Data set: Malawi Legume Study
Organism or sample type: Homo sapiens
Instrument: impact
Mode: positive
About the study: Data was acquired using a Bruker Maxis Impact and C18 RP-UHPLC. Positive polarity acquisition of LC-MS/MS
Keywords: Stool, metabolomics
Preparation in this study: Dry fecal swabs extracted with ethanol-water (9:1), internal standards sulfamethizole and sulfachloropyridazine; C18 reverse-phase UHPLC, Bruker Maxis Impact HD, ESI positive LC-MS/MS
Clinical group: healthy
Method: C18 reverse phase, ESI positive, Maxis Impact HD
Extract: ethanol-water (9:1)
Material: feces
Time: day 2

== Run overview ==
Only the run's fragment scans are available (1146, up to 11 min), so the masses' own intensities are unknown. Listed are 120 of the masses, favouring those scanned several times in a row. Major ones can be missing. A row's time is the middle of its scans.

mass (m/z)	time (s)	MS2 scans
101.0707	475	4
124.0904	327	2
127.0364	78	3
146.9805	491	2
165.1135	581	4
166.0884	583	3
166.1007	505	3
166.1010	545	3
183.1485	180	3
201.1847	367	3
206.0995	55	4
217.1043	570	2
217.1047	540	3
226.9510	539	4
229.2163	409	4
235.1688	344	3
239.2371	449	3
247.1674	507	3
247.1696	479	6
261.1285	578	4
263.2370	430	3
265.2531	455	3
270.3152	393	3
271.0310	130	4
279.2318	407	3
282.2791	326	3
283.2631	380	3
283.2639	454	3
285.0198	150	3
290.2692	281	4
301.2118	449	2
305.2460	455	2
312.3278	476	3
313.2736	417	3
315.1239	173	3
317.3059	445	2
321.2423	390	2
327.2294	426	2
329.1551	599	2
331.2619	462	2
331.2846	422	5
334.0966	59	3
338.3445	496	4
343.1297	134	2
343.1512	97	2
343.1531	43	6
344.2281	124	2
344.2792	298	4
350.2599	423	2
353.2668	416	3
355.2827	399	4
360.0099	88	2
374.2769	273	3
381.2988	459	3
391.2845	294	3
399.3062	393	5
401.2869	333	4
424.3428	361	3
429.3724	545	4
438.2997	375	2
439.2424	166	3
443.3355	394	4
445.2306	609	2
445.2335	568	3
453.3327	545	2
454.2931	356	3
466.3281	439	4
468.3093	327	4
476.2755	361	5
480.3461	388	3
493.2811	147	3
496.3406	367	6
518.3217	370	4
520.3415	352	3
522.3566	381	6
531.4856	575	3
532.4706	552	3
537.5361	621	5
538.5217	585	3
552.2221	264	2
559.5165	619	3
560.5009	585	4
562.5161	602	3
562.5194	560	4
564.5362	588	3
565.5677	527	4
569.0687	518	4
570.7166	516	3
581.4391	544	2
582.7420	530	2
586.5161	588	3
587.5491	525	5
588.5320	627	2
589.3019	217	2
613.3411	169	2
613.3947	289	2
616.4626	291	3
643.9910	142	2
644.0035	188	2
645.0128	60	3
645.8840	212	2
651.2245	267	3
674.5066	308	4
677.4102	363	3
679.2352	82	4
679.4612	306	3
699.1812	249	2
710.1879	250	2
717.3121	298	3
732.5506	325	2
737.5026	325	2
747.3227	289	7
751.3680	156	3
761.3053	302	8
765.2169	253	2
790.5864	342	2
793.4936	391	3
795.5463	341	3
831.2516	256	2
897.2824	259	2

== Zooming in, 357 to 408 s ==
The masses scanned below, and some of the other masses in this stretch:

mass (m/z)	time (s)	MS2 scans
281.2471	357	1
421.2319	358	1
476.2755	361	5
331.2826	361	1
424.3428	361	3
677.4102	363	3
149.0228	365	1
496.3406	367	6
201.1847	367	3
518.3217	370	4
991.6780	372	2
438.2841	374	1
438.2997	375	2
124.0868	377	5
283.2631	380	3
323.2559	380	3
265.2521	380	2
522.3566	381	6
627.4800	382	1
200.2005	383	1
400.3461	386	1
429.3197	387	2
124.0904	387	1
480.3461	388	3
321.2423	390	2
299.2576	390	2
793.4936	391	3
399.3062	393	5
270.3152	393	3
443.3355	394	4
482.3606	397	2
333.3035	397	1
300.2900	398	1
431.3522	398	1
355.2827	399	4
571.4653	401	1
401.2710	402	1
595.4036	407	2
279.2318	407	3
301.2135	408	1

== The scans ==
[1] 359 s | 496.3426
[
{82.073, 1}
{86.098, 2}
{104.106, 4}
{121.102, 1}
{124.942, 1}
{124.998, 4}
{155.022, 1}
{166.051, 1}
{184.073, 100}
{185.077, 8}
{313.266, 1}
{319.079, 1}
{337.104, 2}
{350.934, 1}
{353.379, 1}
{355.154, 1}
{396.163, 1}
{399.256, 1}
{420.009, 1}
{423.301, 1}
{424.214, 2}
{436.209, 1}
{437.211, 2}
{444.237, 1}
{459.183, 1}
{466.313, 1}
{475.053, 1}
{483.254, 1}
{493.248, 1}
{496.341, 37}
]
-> Level 3: LPC 16:0 | C24H50NO7P | [M+H]+. The spectrum gives chain length, not branching or attachment site.
Fragment ions:
- 104.106 = C5H14NO+
- 184.073 = C5H15NO4P+
- 496.341 = C24H51NO7P+ precursor

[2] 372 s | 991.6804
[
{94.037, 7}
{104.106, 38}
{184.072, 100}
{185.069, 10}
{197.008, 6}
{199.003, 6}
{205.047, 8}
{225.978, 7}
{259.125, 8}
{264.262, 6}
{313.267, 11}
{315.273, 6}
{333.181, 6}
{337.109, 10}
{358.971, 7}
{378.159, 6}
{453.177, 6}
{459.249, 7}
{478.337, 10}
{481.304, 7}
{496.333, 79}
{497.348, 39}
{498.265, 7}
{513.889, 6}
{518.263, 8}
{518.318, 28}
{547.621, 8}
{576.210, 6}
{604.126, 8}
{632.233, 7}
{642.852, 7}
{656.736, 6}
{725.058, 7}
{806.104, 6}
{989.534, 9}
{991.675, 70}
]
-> This mass peaks at the same time as that of scan 1, and together they fit one molecule, C24H50NO7P, as [M+H]+ there and [2M+H]+ here. So this ion is probably C48H101N2O14P2+.
Fragment ions:
- 104.106 = C5H14NO+
- 184.072 = C5H15NO4P+
- 185.069 = C4H14N2O4P+
- 197.008 = C8H5O6+
- 547.621 = C39H79+
- 991.675 = C48H101N2O14P2+ precursor

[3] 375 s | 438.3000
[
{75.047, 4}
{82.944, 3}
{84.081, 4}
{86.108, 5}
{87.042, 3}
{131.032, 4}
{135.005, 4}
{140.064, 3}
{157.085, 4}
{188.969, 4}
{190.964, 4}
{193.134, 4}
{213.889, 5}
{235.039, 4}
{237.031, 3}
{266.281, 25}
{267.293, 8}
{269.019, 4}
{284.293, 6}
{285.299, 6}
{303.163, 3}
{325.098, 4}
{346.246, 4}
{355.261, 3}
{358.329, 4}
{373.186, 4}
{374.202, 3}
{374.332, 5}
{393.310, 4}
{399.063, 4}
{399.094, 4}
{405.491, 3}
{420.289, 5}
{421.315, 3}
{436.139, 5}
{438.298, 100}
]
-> Ion formula C21H45NO6P+; adduct and structure open. A better scan would help confirm this.

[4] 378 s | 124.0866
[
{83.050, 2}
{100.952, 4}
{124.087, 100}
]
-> Best ion formula, uncertain: C6H10N3+. A better scan would help confirm this.

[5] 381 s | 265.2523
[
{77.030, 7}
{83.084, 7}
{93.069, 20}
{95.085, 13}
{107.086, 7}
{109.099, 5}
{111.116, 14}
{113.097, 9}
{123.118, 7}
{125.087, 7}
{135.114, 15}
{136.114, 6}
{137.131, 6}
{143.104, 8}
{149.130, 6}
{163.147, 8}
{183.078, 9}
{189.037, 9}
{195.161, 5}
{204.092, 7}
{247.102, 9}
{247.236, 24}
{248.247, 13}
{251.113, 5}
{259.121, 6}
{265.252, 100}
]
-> Ion formula C18H33O+; adduct and structure open.

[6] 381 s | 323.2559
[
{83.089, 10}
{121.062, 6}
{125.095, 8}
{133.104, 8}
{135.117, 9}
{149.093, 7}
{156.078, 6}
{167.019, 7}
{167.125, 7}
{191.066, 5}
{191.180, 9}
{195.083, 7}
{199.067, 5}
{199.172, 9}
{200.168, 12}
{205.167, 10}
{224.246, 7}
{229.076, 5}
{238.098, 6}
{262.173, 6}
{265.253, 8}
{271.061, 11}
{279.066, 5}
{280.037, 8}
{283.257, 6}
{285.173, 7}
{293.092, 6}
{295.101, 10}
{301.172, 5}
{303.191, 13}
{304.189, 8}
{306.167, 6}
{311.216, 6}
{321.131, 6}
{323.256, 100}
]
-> Best ion formula, uncertain: C20H35O3+. A better scan would help confirm this.

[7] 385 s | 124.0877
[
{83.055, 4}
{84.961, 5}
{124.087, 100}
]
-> Best ion formula, uncertain: C6H10N3+. A better scan would help confirm this.

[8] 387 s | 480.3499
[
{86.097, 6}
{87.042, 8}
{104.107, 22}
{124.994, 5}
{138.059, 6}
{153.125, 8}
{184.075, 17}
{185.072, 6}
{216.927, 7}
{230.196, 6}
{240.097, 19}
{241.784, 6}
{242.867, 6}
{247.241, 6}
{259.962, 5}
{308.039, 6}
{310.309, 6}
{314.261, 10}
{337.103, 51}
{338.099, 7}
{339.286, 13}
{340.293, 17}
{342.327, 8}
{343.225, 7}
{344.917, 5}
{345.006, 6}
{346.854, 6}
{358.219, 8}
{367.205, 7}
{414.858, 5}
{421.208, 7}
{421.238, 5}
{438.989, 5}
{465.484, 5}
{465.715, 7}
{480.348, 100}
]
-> Small ions: 104.107 C5H14NO+, 86.097 C5H12N+.

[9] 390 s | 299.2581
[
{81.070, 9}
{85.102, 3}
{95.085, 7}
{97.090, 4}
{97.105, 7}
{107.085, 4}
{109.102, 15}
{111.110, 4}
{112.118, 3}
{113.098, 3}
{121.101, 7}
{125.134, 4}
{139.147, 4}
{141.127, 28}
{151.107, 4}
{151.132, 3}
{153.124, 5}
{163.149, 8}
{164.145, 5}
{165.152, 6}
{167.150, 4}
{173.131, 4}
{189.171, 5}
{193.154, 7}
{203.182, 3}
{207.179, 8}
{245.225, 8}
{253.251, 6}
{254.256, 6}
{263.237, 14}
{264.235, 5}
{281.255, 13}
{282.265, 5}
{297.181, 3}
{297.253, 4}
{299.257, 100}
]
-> Ion formula C18H35O3+; adduct and structure open.

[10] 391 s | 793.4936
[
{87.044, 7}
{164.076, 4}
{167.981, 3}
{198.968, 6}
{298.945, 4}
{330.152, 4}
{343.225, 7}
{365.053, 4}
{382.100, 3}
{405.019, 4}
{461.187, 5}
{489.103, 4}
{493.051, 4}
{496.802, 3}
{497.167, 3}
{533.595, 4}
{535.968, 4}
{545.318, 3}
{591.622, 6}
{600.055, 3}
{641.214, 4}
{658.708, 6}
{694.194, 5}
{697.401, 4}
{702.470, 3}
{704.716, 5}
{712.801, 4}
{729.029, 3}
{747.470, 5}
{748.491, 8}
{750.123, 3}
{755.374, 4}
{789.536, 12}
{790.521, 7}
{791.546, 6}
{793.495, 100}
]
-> Best ion formula, uncertain: C42H75NaO10P+. This ion alone may not settle the call.

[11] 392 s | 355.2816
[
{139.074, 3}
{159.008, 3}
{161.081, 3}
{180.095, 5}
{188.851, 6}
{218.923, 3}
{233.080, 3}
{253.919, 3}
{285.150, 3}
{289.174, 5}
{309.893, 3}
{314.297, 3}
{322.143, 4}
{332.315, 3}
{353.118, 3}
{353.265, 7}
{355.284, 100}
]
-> Best ion formula, uncertain: C21H39O4+. A better scan would help confirm this.

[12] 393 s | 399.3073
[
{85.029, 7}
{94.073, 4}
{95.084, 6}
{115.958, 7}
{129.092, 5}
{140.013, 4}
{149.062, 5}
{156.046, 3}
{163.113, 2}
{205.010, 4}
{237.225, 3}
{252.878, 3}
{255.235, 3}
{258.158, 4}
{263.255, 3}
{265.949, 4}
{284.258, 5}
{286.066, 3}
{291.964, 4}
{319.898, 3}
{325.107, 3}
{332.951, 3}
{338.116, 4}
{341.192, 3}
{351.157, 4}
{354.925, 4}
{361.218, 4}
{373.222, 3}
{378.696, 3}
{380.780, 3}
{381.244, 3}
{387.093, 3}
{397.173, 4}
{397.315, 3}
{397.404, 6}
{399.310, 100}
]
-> Best ion formula, uncertain: C21H44NaO5+. This ion alone may not settle the call.

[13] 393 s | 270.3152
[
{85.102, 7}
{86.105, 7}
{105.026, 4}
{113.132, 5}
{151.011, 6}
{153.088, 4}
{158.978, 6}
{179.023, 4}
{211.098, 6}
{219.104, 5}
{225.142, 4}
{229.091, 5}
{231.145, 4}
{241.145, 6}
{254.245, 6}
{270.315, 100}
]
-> Ion formula C18H40N+; adduct and structure open.

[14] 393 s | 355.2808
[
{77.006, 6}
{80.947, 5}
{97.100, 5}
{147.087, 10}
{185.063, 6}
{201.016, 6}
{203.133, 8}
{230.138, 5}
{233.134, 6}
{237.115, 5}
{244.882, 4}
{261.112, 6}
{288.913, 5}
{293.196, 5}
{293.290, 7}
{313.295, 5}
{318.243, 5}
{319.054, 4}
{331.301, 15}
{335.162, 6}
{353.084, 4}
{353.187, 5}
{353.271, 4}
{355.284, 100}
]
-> Best ion formula, uncertain: C19H40NaO4+. This ion alone may not settle the call.

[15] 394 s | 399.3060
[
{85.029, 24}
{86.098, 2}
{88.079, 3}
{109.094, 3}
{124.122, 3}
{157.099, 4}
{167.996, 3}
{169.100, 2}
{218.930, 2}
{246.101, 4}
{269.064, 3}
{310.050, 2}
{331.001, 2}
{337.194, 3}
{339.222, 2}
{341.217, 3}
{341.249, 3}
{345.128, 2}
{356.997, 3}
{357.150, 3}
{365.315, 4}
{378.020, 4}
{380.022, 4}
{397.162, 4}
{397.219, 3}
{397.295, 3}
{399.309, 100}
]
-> Best ion formula, uncertain: C21H44NaO5+. This ion alone may not settle the call.

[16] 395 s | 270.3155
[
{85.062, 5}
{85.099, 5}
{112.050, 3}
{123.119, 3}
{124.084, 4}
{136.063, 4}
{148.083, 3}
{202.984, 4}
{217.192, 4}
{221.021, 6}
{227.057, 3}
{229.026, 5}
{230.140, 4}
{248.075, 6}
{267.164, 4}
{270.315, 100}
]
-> Best ion formula, uncertain: C18H40N+.

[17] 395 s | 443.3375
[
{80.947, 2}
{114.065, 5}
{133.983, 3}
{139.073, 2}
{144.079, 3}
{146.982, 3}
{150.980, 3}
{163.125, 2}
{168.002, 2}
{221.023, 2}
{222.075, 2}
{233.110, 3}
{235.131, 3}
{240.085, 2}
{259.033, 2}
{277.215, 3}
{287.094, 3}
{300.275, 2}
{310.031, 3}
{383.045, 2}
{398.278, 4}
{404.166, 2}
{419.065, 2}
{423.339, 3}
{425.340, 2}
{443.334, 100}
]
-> Best ion formula, uncertain: C23H48NaO6+. This ion alone may not settle the call.

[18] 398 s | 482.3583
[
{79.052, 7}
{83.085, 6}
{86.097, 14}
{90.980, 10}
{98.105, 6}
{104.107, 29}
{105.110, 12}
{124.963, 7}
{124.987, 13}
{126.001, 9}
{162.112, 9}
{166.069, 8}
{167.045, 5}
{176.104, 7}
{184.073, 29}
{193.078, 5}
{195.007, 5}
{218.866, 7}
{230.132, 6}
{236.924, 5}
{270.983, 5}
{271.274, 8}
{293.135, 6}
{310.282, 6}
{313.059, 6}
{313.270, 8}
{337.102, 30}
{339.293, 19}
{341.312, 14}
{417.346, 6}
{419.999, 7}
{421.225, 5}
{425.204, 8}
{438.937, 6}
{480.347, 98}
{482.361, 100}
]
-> Ion formula C24H53NO6P+; adduct and structure open. A better scan would help confirm this.

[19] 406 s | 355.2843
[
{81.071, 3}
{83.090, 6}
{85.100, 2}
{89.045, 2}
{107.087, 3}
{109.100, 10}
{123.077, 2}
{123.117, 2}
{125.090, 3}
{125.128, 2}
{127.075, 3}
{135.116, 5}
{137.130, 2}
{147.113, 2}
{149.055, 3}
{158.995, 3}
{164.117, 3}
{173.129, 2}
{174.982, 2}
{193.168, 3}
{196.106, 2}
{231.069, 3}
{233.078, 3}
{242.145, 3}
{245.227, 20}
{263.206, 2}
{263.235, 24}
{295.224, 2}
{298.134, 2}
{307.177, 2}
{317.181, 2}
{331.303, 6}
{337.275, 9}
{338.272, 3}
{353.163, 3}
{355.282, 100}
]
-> Probably MG 18:2, C21H38O4, as [M+H]+. (p = 0.89).
Fragment ions:
- 81.071 = C6H9+
- 85.100 = C6H13+
- 107.087 = C8H11+
- 109.100 = C8H13+
- 123.117 = C9H15+
- 127.075 = C7H11O2+
- 135.116 = C10H15+
- 245.227 = C18H29+
- 263.235 = C18H31O+ (loss of C3H8O3)
- 337.275 = C21H37O3+ (loss of H2O)
- 355.282 = C21H39O4+ precursor

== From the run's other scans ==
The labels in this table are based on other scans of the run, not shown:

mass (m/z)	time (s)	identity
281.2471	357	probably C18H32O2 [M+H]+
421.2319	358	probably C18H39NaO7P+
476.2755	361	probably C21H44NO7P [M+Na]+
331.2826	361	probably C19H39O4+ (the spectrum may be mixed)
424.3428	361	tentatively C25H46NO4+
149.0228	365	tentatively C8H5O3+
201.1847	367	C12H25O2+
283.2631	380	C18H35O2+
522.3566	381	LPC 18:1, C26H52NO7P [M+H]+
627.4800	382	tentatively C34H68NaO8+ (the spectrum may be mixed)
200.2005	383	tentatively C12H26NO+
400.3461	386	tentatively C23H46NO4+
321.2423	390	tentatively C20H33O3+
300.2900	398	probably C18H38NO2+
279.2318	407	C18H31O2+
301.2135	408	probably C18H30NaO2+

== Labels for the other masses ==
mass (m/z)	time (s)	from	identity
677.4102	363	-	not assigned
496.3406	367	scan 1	LPC 16:0, C24H50NO7P [M+H]+
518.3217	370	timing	probably [M+Na]+ of the molecule that gives 496.3406 (LPC 16:0)
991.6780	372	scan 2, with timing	probably [2M+H]+ of the molecule that gives 496.3406 (LPC 16:0)
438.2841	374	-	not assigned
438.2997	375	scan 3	probably C21H45NO6P+
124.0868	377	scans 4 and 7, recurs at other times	tentatively C6H10N3+ (perhaps background, or a peak's tail)
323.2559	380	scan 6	tentatively C20H35O3+
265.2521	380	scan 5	probably C18H33O+
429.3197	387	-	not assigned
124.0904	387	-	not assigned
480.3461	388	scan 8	not assigned
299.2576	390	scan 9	probably C18H35O3+
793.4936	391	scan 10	tentatively C42H75NaO10P+
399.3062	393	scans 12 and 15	tentatively C21H44NaO5+
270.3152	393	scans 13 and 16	probably C18H40N+
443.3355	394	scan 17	tentatively C23H48NaO6+
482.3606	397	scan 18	probably C24H53NO6P+
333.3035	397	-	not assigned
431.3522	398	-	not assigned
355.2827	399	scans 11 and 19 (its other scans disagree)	likely MG 18:2, C21H38O4 [M+H]+
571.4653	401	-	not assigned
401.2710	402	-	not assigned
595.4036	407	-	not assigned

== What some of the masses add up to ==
- At 367 s, 3 masses probably come from one molecule, LPC 16:0 (C24H50NO7P): 496.3406 [M+H]+, 518.3217 [M+Na]+ and 991.6780 [2M+H]+.